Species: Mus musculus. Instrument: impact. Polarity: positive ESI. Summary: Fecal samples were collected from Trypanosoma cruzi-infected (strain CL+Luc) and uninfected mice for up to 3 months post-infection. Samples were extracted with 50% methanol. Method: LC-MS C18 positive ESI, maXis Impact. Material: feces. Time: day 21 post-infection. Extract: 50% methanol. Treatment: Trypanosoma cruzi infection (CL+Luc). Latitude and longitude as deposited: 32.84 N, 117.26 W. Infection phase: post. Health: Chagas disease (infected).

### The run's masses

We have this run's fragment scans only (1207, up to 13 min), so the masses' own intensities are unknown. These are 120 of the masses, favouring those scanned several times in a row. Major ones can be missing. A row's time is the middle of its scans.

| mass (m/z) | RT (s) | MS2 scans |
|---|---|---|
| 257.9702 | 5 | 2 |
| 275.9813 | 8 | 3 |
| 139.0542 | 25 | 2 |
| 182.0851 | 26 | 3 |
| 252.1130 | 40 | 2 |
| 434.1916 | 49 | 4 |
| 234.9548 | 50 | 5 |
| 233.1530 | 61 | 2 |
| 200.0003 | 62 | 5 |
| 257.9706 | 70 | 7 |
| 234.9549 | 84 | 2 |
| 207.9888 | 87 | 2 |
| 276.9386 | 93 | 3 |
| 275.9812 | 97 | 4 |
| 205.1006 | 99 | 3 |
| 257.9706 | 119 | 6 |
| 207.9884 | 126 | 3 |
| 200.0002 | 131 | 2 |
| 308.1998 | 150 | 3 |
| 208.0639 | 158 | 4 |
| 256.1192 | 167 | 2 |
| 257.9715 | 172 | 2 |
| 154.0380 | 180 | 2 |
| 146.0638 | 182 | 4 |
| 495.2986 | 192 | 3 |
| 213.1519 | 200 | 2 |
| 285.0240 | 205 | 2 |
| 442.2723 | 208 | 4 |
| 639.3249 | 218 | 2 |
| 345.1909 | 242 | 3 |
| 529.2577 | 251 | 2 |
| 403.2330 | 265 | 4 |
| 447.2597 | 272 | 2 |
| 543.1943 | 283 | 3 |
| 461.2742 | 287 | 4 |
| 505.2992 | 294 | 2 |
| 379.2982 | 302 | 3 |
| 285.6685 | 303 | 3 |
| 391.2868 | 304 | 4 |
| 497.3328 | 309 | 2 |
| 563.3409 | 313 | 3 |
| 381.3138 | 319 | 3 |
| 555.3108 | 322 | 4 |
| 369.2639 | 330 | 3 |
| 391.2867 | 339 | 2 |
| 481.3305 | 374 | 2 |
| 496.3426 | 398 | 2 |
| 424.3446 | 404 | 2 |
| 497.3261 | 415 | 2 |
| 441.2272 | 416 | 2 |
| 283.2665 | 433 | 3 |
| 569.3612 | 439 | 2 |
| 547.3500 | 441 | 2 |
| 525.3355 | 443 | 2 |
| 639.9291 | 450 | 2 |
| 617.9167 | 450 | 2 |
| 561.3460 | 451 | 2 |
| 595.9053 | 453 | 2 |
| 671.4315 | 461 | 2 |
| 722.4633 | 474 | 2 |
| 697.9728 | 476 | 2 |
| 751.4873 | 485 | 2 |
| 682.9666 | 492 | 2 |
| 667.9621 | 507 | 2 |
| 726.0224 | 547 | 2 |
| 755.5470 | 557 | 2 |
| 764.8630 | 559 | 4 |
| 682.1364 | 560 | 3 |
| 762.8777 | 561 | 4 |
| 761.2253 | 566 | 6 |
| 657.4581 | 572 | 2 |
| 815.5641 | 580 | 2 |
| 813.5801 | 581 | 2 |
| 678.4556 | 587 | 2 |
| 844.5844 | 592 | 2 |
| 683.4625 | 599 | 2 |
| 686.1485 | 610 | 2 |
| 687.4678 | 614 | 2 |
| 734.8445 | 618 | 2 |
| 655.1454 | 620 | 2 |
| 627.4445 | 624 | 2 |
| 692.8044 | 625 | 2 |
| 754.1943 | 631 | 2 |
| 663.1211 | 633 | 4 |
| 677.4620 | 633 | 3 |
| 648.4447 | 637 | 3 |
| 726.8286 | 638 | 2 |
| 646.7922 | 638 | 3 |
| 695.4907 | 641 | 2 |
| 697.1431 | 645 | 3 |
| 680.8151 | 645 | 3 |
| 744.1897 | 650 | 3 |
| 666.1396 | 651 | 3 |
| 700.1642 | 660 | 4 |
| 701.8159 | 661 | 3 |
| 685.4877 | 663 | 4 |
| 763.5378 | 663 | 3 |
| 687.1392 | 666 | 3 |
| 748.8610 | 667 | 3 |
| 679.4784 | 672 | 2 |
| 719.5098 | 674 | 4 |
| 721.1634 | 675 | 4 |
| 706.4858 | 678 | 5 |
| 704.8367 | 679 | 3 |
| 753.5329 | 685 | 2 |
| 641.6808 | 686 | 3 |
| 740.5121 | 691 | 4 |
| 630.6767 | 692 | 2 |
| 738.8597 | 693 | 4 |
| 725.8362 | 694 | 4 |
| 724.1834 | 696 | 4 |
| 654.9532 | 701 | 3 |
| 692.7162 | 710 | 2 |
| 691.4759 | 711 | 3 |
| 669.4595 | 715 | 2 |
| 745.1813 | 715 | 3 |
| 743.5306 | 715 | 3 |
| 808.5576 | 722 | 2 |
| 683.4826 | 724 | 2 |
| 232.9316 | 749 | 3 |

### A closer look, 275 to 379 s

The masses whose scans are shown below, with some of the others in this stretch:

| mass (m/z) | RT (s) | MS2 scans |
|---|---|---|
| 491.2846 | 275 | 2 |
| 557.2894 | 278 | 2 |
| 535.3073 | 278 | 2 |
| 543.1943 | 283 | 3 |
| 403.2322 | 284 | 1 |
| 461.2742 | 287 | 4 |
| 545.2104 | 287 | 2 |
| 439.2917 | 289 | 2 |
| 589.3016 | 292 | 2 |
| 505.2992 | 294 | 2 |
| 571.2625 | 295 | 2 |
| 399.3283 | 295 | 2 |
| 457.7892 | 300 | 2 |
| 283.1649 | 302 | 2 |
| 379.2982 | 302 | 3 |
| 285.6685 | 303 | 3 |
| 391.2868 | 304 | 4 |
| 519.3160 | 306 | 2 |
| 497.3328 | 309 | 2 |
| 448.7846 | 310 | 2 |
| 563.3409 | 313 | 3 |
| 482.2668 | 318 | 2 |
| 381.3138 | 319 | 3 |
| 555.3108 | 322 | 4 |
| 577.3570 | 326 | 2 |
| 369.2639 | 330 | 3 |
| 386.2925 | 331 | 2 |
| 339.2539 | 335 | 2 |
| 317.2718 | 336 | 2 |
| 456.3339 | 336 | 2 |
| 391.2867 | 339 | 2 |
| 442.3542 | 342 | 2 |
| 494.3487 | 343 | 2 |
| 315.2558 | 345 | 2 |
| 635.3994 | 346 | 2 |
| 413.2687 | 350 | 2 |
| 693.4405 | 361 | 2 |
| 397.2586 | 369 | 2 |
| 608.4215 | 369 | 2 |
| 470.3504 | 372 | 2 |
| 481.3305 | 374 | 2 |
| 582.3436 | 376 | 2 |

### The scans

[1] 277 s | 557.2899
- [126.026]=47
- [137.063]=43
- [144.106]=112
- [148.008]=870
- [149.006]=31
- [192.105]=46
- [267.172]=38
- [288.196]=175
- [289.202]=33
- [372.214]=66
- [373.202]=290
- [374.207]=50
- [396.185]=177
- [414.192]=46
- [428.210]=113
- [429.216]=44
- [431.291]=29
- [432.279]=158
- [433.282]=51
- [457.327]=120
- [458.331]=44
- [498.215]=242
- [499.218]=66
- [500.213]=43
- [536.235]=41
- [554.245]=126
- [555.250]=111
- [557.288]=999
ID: Ion formula probably C25H46N2NaO8S+. This ion alone may not settle the call. Confidence 0.59.
Assigned peaks: 557.288 = C25H46N2NaO8S+ (precursor); 498.215 = C22H37NNaO8S+ (loss of C3H9N); 414.192 = C18H33NNaO6S+; 396.185 = C18H31NNaO5S+; 192.105 = C8H18NO2S+; 148.008 = C4H6NO3S+; 137.063 = C5H13O2S+

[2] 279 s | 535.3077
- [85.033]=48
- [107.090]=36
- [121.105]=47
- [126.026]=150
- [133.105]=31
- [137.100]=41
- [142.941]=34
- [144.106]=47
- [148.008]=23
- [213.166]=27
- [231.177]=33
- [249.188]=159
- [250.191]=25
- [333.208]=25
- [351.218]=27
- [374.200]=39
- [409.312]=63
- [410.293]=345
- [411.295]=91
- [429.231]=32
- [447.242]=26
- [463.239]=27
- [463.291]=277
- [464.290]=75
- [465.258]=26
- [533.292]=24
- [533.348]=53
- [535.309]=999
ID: Ion formula probably C25H47N2O8S+. Confidence 0.64.
Possible structures for C25H46N2O8S [M+H]+ (probability): 22% C[N+](C)(C)CC(CC(=O)[O-])OC(=O)CCCCCCCC=CCCCCCC(=O)NCCS(=O)(=O)O (in silico); 78% not listed
Assigned peaks: 535.309 = C25H47N2O8S+ (precursor); 463.291 = C22H43N2O6S+ (loss of C3H4O2); 463.239 = C22H39O8S+ (loss of C3H8N2); 447.242 = C22H39O7S+ (loss of C3H8N2O); 374.200 = C18H32NO5S+; 148.008 = C4H6NO3S+; 133.105 = C7H17S+

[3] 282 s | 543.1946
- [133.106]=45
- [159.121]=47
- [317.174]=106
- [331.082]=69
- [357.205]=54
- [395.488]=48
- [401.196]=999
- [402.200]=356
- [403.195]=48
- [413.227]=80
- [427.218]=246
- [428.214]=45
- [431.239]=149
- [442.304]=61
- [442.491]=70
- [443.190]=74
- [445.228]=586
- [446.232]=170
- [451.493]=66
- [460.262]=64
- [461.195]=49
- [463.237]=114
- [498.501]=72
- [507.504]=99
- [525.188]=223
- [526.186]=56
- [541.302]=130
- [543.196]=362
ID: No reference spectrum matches. Ranked ion formulas (unconfirmed): C29H32N2NaO5S+, score 0.22. Precursor loses H2O to 525.188, SO3 to 463.237.

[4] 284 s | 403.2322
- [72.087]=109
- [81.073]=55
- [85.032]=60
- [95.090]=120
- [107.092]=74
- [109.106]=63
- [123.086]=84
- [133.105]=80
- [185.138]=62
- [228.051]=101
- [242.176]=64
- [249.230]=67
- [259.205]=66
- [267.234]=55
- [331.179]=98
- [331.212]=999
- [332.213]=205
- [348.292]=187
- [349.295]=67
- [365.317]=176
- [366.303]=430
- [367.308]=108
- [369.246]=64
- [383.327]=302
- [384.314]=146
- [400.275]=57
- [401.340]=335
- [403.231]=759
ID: Ion formula probably C18H36NaO8+. This scan alone may not settle the call. Some main peaks are unassigned, so the spectrum may be mixed.

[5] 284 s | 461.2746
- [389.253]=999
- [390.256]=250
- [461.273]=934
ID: Ion C21H42NaO9+, likely [M+Na]+ of C21H42O9; structure open. This scan alone may not settle the call. Confidence 0.90.
Possible structures for C21H42O9 [M+Na]+ (probability): 31% CCCCCCOCCOCCOCCOCCOCCOCCOCCC(=O)O; 14% CC(O)COC(C)COC(C)COC(C)COC(C)COC(C)COCCC(=O)O; 55% not listed

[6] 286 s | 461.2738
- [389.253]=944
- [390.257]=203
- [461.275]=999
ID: Ion C21H42NaO9+, likely [M+Na]+ of C21H42O9; structure open. Confidence 0.78.
Possible structures for C21H42O9 [M+Na]+ (probability): 24% CC(O)COC(C)COC(C)COC(C)COC(C)COC(C)COCCC(=O)O; 11% CC(O)COC(C)COC(C)COC(C)COC(C)COC(C)COC(C)C(=O)O (in silico); 65% not listed

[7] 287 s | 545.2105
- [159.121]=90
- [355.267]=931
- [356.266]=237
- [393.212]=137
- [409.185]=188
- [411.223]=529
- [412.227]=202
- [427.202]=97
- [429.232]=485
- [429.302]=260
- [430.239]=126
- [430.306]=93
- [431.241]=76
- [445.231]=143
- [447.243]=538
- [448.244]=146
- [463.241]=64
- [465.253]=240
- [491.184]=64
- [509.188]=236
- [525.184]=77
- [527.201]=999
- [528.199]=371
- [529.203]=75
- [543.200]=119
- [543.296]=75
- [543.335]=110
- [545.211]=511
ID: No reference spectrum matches. No formula scored well. Precursor loses H2O to 527.201, 2 H2O to 509.188, SO3 to 465.253.

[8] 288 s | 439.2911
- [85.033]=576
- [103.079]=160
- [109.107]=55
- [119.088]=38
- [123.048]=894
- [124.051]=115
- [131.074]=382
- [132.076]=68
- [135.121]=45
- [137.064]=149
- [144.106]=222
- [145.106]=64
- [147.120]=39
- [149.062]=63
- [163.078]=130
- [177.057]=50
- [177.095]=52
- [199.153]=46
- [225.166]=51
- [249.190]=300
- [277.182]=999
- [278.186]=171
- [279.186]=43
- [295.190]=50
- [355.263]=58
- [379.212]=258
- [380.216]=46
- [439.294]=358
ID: Comes out with scan 5, and together they fit one molecule, C21H42O9, as [M+Na]+ there and [M+H]+ here. That would make the ion C21H43O9+.

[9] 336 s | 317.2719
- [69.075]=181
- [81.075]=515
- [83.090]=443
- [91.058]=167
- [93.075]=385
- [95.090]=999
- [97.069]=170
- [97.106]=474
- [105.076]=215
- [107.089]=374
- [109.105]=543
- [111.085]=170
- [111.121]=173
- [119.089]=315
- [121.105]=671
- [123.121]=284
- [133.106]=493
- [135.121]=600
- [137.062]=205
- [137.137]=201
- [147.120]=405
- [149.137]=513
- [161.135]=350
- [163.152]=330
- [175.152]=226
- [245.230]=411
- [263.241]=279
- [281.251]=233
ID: Ion C18H37O4+, likely [M+H]+ of C18H36O4; structure open. Some main peaks are unassigned, so the spectrum may be mixed.

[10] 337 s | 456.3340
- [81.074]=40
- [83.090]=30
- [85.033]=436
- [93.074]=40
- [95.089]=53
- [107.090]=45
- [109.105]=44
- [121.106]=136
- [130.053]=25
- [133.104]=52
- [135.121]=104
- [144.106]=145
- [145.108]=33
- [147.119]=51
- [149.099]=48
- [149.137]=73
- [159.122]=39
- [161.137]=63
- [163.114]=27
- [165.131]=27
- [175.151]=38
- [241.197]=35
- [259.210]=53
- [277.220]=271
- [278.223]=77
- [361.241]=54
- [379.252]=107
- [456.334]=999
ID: Ion formula probably C25H46NO6+.

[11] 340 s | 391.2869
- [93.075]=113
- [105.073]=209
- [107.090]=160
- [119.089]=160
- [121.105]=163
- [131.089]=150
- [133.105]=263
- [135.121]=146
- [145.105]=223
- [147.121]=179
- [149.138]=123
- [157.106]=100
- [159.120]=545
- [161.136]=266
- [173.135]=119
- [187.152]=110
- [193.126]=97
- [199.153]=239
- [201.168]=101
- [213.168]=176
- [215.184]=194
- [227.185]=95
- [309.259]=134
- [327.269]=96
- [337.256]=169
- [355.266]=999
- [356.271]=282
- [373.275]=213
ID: The ion is C24H39O4+. This scan alone may not settle the call. Some main peaks are unassigned, so the spectrum may be mixed.

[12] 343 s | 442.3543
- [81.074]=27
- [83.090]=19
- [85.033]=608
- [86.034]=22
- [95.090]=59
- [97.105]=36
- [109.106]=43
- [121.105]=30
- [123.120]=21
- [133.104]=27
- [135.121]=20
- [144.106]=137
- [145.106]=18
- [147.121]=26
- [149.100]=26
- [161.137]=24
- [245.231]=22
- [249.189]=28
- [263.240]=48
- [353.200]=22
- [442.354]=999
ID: Ion formula probably C25H48NO5+.

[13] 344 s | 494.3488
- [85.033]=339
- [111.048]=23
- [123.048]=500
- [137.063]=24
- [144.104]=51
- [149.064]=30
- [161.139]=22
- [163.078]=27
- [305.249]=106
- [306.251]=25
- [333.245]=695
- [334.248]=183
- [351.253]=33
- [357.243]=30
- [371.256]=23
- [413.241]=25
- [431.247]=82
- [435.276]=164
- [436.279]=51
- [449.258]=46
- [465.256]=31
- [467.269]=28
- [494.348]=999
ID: Ion formula probably C28H48NO6+. This scan alone may not settle the call.

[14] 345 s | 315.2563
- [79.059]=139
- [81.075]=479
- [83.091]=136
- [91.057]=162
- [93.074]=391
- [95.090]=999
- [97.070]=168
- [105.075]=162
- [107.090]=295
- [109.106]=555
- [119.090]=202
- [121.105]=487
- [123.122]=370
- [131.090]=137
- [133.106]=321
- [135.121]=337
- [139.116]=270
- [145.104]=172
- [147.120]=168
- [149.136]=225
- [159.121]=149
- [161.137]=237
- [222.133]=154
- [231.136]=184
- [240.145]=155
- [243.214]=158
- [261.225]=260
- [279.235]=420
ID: Ion C18H35O4+, likely [M+H]+ of C18H34O4; structure open. Some main peaks are unassigned, so the spectrum may be mixed.

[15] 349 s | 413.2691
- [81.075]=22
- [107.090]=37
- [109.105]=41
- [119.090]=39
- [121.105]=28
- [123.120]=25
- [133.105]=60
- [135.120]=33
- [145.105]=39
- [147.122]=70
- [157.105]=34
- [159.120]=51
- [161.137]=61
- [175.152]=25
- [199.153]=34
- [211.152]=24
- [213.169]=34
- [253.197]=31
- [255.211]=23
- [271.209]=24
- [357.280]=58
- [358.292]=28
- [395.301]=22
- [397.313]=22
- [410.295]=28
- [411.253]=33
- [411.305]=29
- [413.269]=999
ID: Ion formula probably C24H38NaO4+.

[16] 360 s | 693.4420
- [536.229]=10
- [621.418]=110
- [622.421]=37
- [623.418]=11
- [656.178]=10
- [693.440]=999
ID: Ion C33H66NaO13+, likely [M+Na]+ of C33H66O13; structure open. This ion alone may not settle the call. Confidence 0.73.
Assigned peaks: 693.440 = C33H66NaO13+ (precursor); 621.418 = C30H62NaO11+ (loss of C3H4O2)

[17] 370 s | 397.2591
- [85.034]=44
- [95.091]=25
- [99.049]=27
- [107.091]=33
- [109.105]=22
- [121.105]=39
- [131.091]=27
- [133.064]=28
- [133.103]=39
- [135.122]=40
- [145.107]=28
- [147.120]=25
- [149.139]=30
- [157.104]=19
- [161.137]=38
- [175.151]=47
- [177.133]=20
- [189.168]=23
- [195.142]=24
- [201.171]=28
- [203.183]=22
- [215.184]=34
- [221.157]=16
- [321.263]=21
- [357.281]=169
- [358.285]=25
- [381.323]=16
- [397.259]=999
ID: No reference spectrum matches. No formula scored well.

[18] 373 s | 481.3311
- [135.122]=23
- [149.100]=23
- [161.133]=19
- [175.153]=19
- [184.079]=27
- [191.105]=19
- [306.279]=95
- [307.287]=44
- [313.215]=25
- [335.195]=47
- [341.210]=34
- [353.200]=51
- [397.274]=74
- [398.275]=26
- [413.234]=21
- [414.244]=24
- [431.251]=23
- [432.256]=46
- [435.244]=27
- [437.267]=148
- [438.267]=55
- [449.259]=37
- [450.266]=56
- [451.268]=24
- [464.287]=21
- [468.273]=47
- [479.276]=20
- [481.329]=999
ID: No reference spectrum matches. Ranked ion formulas (unconfirmed): C26H45N2O6+, score 0.27.

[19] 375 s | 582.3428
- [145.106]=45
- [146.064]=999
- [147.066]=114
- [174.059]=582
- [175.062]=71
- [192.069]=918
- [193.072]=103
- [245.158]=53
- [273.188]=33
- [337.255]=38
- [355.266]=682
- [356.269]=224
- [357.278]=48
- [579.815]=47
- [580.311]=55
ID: The ion is C34H48NO7+. This scan alone may not settle the call. Some main peaks are unassigned, so the spectrum may be mixed.

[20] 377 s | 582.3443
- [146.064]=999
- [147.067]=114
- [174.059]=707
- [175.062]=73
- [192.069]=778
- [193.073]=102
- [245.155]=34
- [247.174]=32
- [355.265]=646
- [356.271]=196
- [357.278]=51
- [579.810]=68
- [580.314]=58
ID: The ion is C34H48NO7+. This scan alone may not settle the call. Some main peaks are unassigned, so the spectrum may be mixed.

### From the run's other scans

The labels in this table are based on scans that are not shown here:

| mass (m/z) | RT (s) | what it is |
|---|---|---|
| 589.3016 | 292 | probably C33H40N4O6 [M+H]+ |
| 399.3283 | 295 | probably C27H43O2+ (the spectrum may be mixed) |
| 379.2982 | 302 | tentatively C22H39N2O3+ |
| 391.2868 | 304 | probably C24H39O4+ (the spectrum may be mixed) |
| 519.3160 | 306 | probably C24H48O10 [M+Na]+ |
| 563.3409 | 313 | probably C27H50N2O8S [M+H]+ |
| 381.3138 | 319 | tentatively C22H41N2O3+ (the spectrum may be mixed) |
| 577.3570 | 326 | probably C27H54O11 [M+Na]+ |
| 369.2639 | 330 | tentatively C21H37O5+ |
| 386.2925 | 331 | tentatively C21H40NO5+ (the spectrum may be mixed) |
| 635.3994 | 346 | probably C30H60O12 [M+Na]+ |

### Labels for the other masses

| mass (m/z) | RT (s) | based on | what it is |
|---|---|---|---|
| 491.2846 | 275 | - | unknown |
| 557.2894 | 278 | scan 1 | tentatively C25H46N2NaO8S+ |
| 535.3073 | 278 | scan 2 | tentatively C25H47N2O8S+ |
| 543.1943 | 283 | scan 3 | unknown |
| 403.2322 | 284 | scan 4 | tentatively C18H36NaO8+ (the spectrum may be mixed) |
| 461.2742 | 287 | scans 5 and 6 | probably C21H42O9 [M+Na]+ |
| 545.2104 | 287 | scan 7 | unknown |
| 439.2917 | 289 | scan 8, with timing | probably [M+H]+ of the molecule that gives 461.2742 (C21H42O9) |
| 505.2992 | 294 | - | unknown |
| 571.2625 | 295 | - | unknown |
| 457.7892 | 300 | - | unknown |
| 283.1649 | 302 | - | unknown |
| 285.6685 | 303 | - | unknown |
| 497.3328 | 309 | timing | probably [M+H]+ of the molecule that gives 519.3160 (C24H48O10) |
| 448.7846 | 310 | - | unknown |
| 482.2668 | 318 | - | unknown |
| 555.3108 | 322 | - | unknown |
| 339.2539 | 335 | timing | probably [M+Na]+ of the molecule that gives 317.2718 (C18H36O4) |
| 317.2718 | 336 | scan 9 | probably C18H36O4 [M+H]+ (the spectrum may be mixed) |
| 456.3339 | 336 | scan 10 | tentatively C25H46NO6+ |
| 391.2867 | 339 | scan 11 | probably C24H39O4+ (the spectrum may be mixed) |
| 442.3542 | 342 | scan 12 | tentatively C25H48NO5+ |
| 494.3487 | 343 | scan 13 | tentatively C28H48NO6+ |
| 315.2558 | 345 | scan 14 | probably C18H34O4 [M+H]+ (the spectrum may be mixed) |
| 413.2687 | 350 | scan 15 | tentatively C24H38NaO4+ |
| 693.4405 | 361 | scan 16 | probably C33H66O13 [M+Na]+ |
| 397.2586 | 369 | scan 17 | unknown |
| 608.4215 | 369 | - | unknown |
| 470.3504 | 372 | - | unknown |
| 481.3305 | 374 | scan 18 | unknown |
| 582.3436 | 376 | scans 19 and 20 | probably C34H48NO7+ (the spectrum may be mixed) |

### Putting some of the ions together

- At 287 s, 2 masses probably come from one molecule, C21H42O9: 461.2742 [M+Na]+ and 439.2917 [M+H]+.
- At 306 s, 2 masses probably come from one molecule, C24H48O10: 519.3160 [M+Na]+ and 497.3328 [M+H]+.
- At 336 s, 2 masses probably come from one molecule, C18H36O4: 317.2718 [M+H]+ and 339.2539 [M+Na]+.